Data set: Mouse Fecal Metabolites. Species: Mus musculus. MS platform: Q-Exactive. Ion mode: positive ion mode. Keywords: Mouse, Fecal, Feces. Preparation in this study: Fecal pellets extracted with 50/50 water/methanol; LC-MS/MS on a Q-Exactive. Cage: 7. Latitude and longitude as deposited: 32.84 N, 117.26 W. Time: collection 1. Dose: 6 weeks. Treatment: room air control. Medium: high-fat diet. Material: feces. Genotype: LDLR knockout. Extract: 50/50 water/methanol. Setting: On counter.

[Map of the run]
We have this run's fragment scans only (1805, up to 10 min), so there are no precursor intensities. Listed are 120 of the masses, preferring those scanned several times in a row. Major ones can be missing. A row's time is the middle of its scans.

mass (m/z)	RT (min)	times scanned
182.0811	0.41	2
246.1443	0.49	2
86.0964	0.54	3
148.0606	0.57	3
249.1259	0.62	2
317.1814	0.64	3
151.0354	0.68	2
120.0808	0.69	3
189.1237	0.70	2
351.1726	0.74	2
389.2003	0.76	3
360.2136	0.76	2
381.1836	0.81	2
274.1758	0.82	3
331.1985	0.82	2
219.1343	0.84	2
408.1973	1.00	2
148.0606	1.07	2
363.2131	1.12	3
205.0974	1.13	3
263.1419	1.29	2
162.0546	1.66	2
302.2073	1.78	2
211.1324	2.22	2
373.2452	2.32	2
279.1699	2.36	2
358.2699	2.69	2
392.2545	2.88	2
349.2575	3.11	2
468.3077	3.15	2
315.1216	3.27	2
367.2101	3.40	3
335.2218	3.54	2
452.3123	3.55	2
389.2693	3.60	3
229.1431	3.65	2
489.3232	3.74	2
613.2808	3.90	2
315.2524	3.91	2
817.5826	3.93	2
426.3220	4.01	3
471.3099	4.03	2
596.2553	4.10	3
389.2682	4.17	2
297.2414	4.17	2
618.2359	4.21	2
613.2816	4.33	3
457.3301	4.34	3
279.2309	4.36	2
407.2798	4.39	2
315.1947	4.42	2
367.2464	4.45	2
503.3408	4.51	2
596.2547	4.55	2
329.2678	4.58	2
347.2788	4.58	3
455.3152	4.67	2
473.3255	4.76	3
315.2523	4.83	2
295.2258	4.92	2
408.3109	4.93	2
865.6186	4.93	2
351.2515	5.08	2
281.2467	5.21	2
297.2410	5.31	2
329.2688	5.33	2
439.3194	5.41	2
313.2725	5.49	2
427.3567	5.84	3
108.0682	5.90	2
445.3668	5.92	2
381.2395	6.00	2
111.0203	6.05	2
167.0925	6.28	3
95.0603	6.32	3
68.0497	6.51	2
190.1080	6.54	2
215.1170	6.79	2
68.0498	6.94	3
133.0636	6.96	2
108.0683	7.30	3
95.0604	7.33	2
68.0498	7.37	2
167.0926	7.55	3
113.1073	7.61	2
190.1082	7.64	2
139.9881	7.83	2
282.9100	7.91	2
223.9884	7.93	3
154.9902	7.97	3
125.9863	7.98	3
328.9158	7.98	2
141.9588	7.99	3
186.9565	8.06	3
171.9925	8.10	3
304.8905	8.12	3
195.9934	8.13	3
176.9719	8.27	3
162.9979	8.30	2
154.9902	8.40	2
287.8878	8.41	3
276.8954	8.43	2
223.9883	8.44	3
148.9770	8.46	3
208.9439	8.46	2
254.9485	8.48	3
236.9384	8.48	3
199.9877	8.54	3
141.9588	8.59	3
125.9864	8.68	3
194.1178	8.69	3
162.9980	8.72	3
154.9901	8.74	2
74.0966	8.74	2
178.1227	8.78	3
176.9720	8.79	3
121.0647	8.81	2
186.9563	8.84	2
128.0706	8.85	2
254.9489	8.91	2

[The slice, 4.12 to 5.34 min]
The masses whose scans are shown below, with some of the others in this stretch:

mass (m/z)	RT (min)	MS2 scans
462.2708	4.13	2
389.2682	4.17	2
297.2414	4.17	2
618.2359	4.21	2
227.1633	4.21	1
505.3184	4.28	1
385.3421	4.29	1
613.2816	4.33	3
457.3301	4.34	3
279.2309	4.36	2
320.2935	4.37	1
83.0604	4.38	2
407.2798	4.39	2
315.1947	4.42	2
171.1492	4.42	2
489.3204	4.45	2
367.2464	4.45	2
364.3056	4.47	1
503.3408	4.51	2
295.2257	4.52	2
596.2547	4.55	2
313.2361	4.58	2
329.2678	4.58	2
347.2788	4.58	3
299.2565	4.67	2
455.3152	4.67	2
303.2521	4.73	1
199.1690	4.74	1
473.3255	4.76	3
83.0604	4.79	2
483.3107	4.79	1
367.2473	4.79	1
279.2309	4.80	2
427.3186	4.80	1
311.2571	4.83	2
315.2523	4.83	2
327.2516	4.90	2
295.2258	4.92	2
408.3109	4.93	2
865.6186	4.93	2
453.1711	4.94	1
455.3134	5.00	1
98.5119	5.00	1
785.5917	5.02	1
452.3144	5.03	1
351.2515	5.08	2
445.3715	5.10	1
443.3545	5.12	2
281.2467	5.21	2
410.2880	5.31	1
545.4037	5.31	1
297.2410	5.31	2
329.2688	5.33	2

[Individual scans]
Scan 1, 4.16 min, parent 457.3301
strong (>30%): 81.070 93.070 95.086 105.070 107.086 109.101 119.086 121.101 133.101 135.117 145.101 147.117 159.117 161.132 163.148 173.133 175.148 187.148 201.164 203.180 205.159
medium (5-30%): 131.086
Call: By mass alone: 173.133 C13H17+, 163.148 C12H19+, 161.132 C12H17+, 159.117 C12H15+, 147.117 C11H15+, 145.101 C11H13+, 135.117 C10H15+, 133.101 C10H13+, 131.086 C10H11+, 121.101 C9H13+, 119.086 C9H11+, 109.101 C8H13+, 107.086 C8H11+, 105.070 C8H9+, 95.086 C7H11+, 93.070 C7H9+, 81.070 C6H9+. Tentative formulas, best first: C24H45N2O6+ 0.10. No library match.

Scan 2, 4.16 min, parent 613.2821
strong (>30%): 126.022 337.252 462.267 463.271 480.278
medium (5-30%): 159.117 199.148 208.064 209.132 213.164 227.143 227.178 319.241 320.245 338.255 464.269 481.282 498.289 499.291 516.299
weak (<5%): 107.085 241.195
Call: Tentatively 3-Sulfocholyltaurine, CC(CCC(=O)NCCS(=O)(=O)O)C1CCC2C3C(O)CC4CC(OS(=O)(=O)O)CCC4(C)C3CC(O)C12C or a related isomer (C26H45NO10S2, [M+NH4]+). (p = 0.52). Likely class: Steroids and steroid derivatives.
Peak formulas, by exact mass:
m/z 516.299 C26H46NO7S+ loss of H3NO3S
m/z 498.289 C23H48NO6S2+
m/z 241.195 C18H25+
m/z 227.178 C17H23+
m/z 227.143 C16H19O+
m/z 213.164 C16H21+
m/z 208.064 C7H14NO4S+
m/z 199.148 C15H19+
m/z 159.117 C12H15+
m/z 126.022 C2H8NO3S+
m/z 107.085 C8H11+
Candidates for C26H45NO10S2 [M+NH4]+, with the chance of each:
3-Sulfocholyltaurine, CC(CCC(=O)NCCS(=O)(=O)O)C1CCC2C3C(O)CC4CC(OS(=O)(=O)O)CCC4(C)C3CC(O)C12C 28%
CC(CCC(=O)NCCS(=O)(=O)O)C1CCC2C3C(OS(=O)(=O)O)CC4CC(O)CCC4(C)C3CC(O)C12C 14%
CC(CCC(=O)NCCS(=O)(=O)O)C1CCC2C3C(O)CC4CC(O)CCC4(C)C3CC(OS(=O)(=O)O)C12C (in silico) 3%
something else 55%

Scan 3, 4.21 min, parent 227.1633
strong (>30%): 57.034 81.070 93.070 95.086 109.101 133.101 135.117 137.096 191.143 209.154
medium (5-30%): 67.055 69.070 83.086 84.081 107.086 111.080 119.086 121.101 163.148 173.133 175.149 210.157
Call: Mass differences fit H2O to 209.154, 2 H2O to 191.143, 3 H2O to 173.133, CH2O2 + H2O to 163.148. By mass alone: 163.148 C12H19+, 135.117 C10H15+, 121.101 C9H13+, 109.101 C8H13+, 107.086 C8H11+, 95.086 C7H11+, 93.070 C7H9+, 83.086 C6H11+, 81.070 C6H9+, 69.070 C5H9+, 67.055 C5H7+, 57.034 C3H5O+. No confident formula. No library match.

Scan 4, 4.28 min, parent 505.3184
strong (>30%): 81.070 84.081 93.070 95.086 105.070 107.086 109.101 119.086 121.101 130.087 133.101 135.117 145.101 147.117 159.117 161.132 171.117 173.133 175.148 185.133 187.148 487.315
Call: By mass alone: 173.133 C13H17+, 161.132 C12H17+, 159.117 C12H15+, 147.117 C11H15+, 145.101 C11H13+, 135.117 C10H15+, 133.101 C10H13+, 121.101 C9H13+, 119.086 C9H11+, 109.101 C8H13+, 107.086 C8H11+, 105.070 C8H9+, 95.086 C7H11+, 93.070 C7H9+, 84.081 C5H10N+, 81.070 C6H9+. No confident formula. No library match.

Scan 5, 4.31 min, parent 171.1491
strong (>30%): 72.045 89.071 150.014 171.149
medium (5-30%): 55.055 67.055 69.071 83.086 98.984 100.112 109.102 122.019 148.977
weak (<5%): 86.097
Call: [M+H]+ of C9H18N2O; best candidate, uncertain: 3-Cyclohexyl-1,1-dimethylurea, CN(C)C(=O)NC1CCCCC1. (p = 0.62).
Peak formulas, by exact mass:
m/z 171.149 precursor
m/z 109.102 C8H13+ loss of CH6N2O
m/z 100.112 C6H14N+ loss of C3H5NO
m/z 89.071 C3H9N2O+ loss of C6H10
m/z 83.086 C6H11+ loss of C3H8N2O
m/z 72.045 C3H6NO+ loss of C6H13N
m/z 69.071 C5H9+
m/z 67.055 C5H7+
m/z 55.055 C4H7+
Candidates for C9H18N2O [M+H]+, with the chance of each:
3-Cyclohexyl-1,1-dimethylurea, CN(C)C(=O)NC1CCCCC1 62%
something else 38%

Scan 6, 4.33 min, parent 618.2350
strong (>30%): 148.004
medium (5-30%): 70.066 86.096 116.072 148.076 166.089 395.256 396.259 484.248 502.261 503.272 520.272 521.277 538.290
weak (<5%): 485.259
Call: Tentatively 3-Sulfocholyltaurine, CC(CCC(=O)NCCS(=O)(=O)O)C1CCC2C3C(O)CC4CC(OS(=O)(=O)O)CCC4(C)C3CC(O)C12C or a related isomer (C26H45NO10S2, [M+Na]+). (p = 0.51). Likely class: Steroids and steroid derivatives.
Peak formulas, by exact mass:
m/z 520.272 C26H43NNaO6S+ loss of H2O4S
m/z 166.089 C6H16NO2S+
m/z 148.076 C9H10NO+
m/z 86.096 C5H12N+
m/z 70.066 C4H8N+
Candidates for C26H45NO10S2 [M+Na]+, with the chance of each:
3-Sulfocholyltaurine, CC(CCC(=O)NCCS(=O)(=O)O)C1CCC2C3C(O)CC4CC(OS(=O)(=O)O)CCC4(C)C3CC(O)C12C 13%
CC(CCC(=O)NCCS(=O)(=O)O)C1CCC2C3C(OS(=O)(=O)O)CC4CC(O)CCC4(C)C3CC(O)C12C 9%
CC(CCC(=O)NCCS(=O)(=O)O)C1CCC2C3C(OS(=O)(=O)O)C(O)C4CC(O)CCC4(C)C3CCC12C 7%
something else 71%

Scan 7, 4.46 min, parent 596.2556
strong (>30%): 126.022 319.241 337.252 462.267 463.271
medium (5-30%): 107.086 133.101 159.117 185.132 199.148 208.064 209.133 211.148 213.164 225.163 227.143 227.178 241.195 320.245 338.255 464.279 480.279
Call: Tentatively 3-Sulfocholyltaurine, CC(CCC(=O)NCCS(=O)(=O)O)C1CCC2C3C(O)CC4CC(OS(=O)(=O)O)CCC4(C)C3CC(O)C12C or a related isomer (C26H45NO10S2, [M+H]+). (p = 0.52). Likely class: Steroids and steroid derivatives.
Peak formulas, by exact mass:
m/z 337.252 C24H33O+
m/z 319.241 C24H31+
m/z 241.195 C18H25+
m/z 227.178 C17H23+
m/z 227.143 C16H19O+
m/z 225.163 C17H21+
m/z 213.164 C16H21+
m/z 211.148 C16H19+
m/z 209.133 C16H17+
m/z 208.064 C7H14NO4S+
m/z 199.148 C15H19+
m/z 185.132 C14H17+
m/z 159.117 C12H15+
m/z 133.101 C10H13+
m/z 126.022 C2H8NO3S+
m/z 107.086 C8H11+
Candidates for C26H45NO10S2 [M+H]+, with the chance of each:
3-Sulfocholyltaurine, CC(CCC(=O)NCCS(=O)(=O)O)C1CCC2C3C(O)CC4CC(OS(=O)(=O)O)CCC4(C)C3CC(O)C12C 40%
CC(CCC(=O)NCCS(=O)(=O)O)C1CCC2C3C(OS(=O)(=O)O)CC4CC(O)CCC4(C)C3CC(O)C12C 13%
CC(CCC(=O)NCCS(=O)(=O)O)C1CCC2C3C(OS(=O)(=O)O)C(O)C4CC(O)CCC4(C)C3CCC12C 6%
something else 41%

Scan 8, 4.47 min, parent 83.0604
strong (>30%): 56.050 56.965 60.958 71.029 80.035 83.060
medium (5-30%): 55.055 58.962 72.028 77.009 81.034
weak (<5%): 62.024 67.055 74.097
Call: Ion formula C4H7N2+; adduct and structure open. A better scan would help confirm this. Much of the strong signal is not assigned to this ion.

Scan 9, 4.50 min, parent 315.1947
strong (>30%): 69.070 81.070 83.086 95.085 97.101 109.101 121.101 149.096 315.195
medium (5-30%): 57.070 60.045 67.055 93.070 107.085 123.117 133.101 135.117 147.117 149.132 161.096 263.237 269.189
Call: Tentative composition C20H27O3+. (p = 0.82).
Peak formulas, by exact mass:
m/z 315.195 precursor
m/z 269.189 C19H25O+ loss of CH2O2
m/z 161.096 C11H13O+
m/z 149.132 C11H17+
m/z 149.096 C10H13O+
m/z 147.117 C11H15+
m/z 135.117 C10H15+
m/z 133.101 C10H13+
m/z 123.117 C9H15+
m/z 121.101 C9H13+
m/z 109.101 C8H13+
m/z 107.085 C8H11+
m/z 97.101 C7H13+
m/z 95.085 C7H11+
m/z 93.070 C7H9+
m/z 83.086 C6H11+
m/z 81.070 C6H9+
m/z 69.070 C5H9+
m/z 67.055 C5H7+
m/z 57.070 C4H9+
Candidates for C20H26O3 [M+H]+, with the chance of each:
12-Oxograndiflorenic acid, C=C1CC23CCC4C(C)(C(=O)O)CCCC4(C)C2=CC(=O)C1C3 6%
Momilactone A, C=CC1(C)CCC2C(=CC3OC(=O)C4(C)C(=O)CCC2(C)C34)C1 4%
something else 90%

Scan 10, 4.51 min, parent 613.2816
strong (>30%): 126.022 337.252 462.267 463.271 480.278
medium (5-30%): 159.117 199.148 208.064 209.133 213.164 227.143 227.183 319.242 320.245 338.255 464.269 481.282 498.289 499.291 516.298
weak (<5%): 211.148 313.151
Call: Tentatively 3-Sulfocholyltaurine, CC(CCC(=O)NCCS(=O)(=O)O)C1CCC2C3C(O)CC4CC(OS(=O)(=O)O)CCC4(C)C3CC(O)C12C or a related isomer (C26H45NO10S2, [M+NH4]+). (p = 0.52). Likely class: Steroids and steroid derivatives.
Peak formulas, by exact mass:
m/z 516.298 C26H46NO7S+ loss of H3NO3S
m/z 498.289 C23H48NO6S2+
m/z 227.183 C14H27S+
m/z 227.143 C16H19O+
m/z 213.164 C16H21+
m/z 211.148 C16H19+
m/z 208.064 C7H14NO4S+
m/z 199.148 C15H19+
m/z 159.117 C12H15+
m/z 126.022 C2H8NO3S+
Candidates for C26H45NO10S2 [M+NH4]+, with the chance of each:
3-Sulfocholyltaurine, CC(CCC(=O)NCCS(=O)(=O)O)C1CCC2C3C(O)CC4CC(OS(=O)(=O)O)CCC4(C)C3CC(O)C12C 28%
CC(CCC(=O)NCCS(=O)(=O)O)C1CCC2C3C(OS(=O)(=O)O)CC4CC(O)CCC4(C)C3CC(O)C12C 14%
CC(CCC(=O)NCCS(=O)(=O)O)C1CCC2C3C(O)CC4CC(O)CCC4(C)C3CC(OS(=O)(=O)O)C12C (in silico) 3%
something else 55%

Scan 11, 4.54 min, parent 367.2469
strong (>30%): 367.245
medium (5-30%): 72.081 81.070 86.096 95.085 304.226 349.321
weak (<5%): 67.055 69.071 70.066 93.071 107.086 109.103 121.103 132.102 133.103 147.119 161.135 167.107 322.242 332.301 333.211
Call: By mass alone: 109.103 C8H13+, 107.086 C8H11+, 95.085 C7H11+, 93.071 C7H9+, 86.096 C5H12N+, 81.070 C6H9+, 72.081 C4H10N+, 70.066 C4H8N+, 69.071 C5H9+, 67.055 C5H7+. No confident formula. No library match.

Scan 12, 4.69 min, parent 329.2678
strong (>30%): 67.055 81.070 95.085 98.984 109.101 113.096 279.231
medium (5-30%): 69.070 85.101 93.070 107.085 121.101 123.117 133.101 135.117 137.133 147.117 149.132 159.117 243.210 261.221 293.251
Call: Ion formula C19H37O4+; adduct and structure open. (p = 1.00). Likely class: Fatty Acyls.
Peak formulas, by exact mass:
m/z 279.231 C18H31O2+
m/z 261.221 C18H29O+
m/z 243.210 C18H27+
m/z 159.117 C12H15+
m/z 149.132 C11H17+
m/z 147.117 C11H15+
m/z 137.133 C10H17+
m/z 135.117 C10H15+
m/z 133.101 C10H13+
m/z 123.117 C9H15+
m/z 121.101 C9H13+
m/z 113.096 C7H13O+
m/z 109.101 C8H13+
m/z 107.085 C8H11+
m/z 95.085 C7H11+
m/z 93.070 C7H9+
m/z 85.101 C6H13+
m/z 81.070 C6H9+
m/z 69.070 C5H9+
m/z 67.055 C5H7+

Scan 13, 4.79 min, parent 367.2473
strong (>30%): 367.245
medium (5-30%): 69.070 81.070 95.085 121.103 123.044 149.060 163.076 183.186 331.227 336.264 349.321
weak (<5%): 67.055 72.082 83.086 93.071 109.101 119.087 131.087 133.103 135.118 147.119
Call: Tentative composition C19H36NaO5+. This ion alone may not settle the call. (p = 0.63).
Peak formulas, by exact mass:
m/z 367.245 precursor
m/z 163.076 C10H11O2+
m/z 149.060 C9H9O2+
m/z 135.118 C10H15+
m/z 123.044 C7H7O2+
m/z 109.101 C8H13+
m/z 95.085 C7H11+
m/z 93.071 C7H9+
m/z 83.086 C6H11+
m/z 81.070 C6H9+
m/z 69.070 C5H9+
m/z 67.055 C5H7+

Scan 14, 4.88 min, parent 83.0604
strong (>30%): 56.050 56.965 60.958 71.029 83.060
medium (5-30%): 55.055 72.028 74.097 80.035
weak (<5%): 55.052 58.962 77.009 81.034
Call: Ion formula C4H7N2+; adduct and structure open. A better scan would help confirm this. Much of the strong signal is not assigned to this ion.

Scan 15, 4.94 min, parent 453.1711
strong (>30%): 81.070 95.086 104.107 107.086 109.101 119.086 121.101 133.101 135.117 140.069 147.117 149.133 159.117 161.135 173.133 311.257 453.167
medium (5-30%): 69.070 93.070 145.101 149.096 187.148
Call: By mass alone: 173.133 C13H17+, 159.117 C12H15+, 149.133 C11H17+, 147.117 C11H15+, 145.101 C11H13+, 135.117 C10H15+, 133.101 C10H13+, 121.101 C9H13+, 119.086 C9H11+, 109.101 C8H13+, 107.086 C8H11+, 104.107 C5H14NO+, 95.086 C7H11+, 93.070 C7H9+, 81.070 C6H9+, 69.070 C5H9+. No confident formula. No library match.

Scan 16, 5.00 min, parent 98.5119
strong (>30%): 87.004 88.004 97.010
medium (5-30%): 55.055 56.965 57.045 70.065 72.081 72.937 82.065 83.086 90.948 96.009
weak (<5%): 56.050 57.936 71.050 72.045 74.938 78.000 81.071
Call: No confident formula. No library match.

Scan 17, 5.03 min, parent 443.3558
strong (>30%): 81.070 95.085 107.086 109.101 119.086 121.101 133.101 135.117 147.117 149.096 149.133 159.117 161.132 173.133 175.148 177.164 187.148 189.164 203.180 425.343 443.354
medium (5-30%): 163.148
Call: C29H47O3+; most likely C29H46O3 as [M+H]+. No structure assigned. (p = 0.87).
Peak formulas, by exact mass:
m/z 443.354 precursor
m/z 425.343 C29H45O2+ loss of H2O
m/z 203.180 C15H23+
m/z 189.164 C14H21+
m/z 187.148 C14H19+
m/z 177.164 C13H21+
m/z 175.148 C13H19+
m/z 173.133 C13H17+
m/z 163.148 C12H19+
m/z 161.132 C12H17+
m/z 159.117 C12H15+
m/z 149.133 C11H17+
m/z 149.096 C10H13O+
m/z 147.117 C11H15+
m/z 135.117 C10H15+
m/z 133.101 C10H13+
m/z 121.101 C9H13+
m/z 119.086 C9H11+
m/z 109.101 C8H13+
m/z 107.086 C8H11+
m/z 95.085 C7H11+
m/z 81.070 C6H9+

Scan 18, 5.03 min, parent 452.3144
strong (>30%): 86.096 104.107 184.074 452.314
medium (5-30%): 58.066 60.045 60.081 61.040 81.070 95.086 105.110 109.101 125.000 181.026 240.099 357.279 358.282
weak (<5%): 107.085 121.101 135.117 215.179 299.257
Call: A weak lead: LPC O-14:1, C22H46NO6P, [M+H]+. (p = 0.56).
Peak formulas, by exact mass:
m/z 452.314 precursor
m/z 299.257 C18H35O3+
m/z 240.099 C8H19NO5P+
m/z 184.074 C5H15NO4P+
m/z 181.026 C5H10O5P+
m/z 135.117 C10H15+
m/z 125.000 C2H6O4P+
m/z 121.101 C9H13+
m/z 109.101 C8H13+
m/z 104.107 C5H14NO+
m/z 95.086 C7H11+
m/z 86.096 C5H12N+
m/z 81.070 C6H9+
m/z 60.081 C3H10N+
m/z 60.045 C2H6NO+
m/z 58.066 C3H8N+

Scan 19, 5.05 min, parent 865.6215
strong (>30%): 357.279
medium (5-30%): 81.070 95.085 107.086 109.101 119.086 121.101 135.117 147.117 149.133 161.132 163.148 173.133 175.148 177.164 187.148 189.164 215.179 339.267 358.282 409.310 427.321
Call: Tentative composition C50H86N2NaO8+. This ion alone may not settle the call. (p = 0.70).
Peak formulas, by exact mass:
m/z 215.179 C16H23+
m/z 189.164 C14H21+
m/z 187.148 C14H19+
m/z 177.164 C13H21+
m/z 175.148 C13H19+
m/z 173.133 C13H17+
m/z 163.148 C12H19+
m/z 161.132 C12H17+
m/z 149.133 C11H17+
m/z 147.117 C11H15+
m/z 135.117 C10H15+
m/z 121.101 C9H13+
m/z 119.086 C9H11+
m/z 109.101 C8H13+
m/z 107.086 C8H11+
m/z 95.085 C7H11+
m/z 81.070 C6H9+

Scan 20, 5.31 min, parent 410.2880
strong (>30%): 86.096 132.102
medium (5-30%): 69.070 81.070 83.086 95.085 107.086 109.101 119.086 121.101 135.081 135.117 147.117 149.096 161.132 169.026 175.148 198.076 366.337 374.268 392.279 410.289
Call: Tentative composition C23H40NO5+. (p = 0.74).
Peak formulas, by exact mass:
m/z 410.289 precursor
m/z 392.279 C23H38NO4+ loss of H2O
m/z 374.268 C23H36NO3+ loss of 2 H2O
m/z 198.076 C9H12NO4+
m/z 175.148 C13H19+
m/z 161.132 C12H17+
m/z 149.096 C10H13O+
m/z 147.117 C11H15+
m/z 135.117 C10H15+
m/z 135.081 C9H11O+
m/z 132.102 C6H14NO2+
m/z 121.101 C9H13+
m/z 119.086 C9H11+
m/z 109.101 C8H13+
m/z 107.086 C8H11+
m/z 95.085 C7H11+
m/z 86.096 C5H12N+
m/z 83.086 C6H11+
m/z 81.070 C6H9+
m/z 69.070 C5H9+

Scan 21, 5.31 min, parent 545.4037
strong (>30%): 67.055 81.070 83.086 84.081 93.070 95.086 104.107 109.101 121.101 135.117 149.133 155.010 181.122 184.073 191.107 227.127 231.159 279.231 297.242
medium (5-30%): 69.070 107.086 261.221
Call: By mass alone: 149.133 C11H17+, 135.117 C10H15+, 121.101 C9H13+, 109.101 C8H13+, 107.086 C8H11+, 104.107 C5H14NO+, 95.086 C7H11+, 93.070 C7H9+, 84.081 C5H10N+, 83.086 C6H11+, 81.070 C6H9+, 69.070 C5H9+, 67.055 C5H7+. No confident formula. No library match.

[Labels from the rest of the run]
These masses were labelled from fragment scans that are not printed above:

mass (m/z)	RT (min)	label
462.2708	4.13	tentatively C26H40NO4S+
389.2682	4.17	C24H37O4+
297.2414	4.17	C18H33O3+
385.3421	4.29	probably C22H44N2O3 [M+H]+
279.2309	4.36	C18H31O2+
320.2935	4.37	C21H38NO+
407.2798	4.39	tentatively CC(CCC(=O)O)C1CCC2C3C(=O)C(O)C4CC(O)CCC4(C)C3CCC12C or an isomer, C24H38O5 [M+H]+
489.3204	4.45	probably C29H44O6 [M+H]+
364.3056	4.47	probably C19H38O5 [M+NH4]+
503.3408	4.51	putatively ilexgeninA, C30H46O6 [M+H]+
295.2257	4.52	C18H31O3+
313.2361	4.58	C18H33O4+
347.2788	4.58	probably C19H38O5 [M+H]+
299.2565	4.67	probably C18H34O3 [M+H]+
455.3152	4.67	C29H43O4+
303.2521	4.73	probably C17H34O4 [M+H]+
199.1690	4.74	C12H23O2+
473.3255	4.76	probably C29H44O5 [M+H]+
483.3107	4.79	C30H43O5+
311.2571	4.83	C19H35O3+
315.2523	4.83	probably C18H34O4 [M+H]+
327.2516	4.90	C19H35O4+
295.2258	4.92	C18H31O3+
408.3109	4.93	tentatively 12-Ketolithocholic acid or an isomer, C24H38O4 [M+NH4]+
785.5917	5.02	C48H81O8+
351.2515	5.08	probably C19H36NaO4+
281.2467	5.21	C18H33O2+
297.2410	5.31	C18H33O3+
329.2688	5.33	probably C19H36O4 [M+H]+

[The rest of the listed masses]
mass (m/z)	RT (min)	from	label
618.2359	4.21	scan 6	tentatively 3-Sulfocholyltaurine or an isomer, C26H45NO10S2 [M+Na]+
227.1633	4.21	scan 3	not assigned
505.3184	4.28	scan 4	not assigned
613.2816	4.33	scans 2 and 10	tentatively 3-Sulfocholyltaurine or an isomer, C26H45NO10S2 [M+NH4]+
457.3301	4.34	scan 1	not assigned
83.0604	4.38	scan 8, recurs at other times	probably C4H7N2+ (the spectrum may be mixed) (perhaps background, or a peak's tail)
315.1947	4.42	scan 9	tentatively C20H27O3+
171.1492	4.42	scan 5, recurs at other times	tentatively 3-Cyclohexyl-1,1-dimethylurea, C9H18N2O [M+H]+ (perhaps background, or a peak's tail)
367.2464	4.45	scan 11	not assigned
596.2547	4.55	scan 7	tentatively 3-Sulfocholyltaurine or an isomer, C26H45NO10S2 [M+H]+
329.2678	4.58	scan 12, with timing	probably [M+H-H2O]+ of the molecule that gives 347.2788 (C19H38O5)
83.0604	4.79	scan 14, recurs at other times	probably C4H7N2+ (the spectrum may be mixed) (perhaps background, or a peak's tail)
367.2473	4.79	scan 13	tentatively C19H36NaO5+
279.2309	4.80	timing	probably [M+H-2H2O]+ of the molecule that gives 315.2523 (C18H34O4)
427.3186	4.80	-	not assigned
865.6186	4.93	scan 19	tentatively C50H86N2NaO8+
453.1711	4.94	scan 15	not assigned
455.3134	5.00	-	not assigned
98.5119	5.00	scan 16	not assigned
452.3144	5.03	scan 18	tentatively LPC O-14:1, C22H46NO6P [M+H]+
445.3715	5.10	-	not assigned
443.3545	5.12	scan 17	probably C29H46O3 [M+H]+
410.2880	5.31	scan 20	tentatively C23H40NO5+
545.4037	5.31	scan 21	not assigned

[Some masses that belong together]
- At 4.58 min, 2 masses probably come from one molecule, C19H38O5: 347.2788 [M+H]+ and 329.2678 [M+H-H2O]+.
- At 4.83 min, 2 masses probably come from one molecule, C18H34O4: 315.2523 [M+H]+ and 279.2309 [M+H-2H2O]+.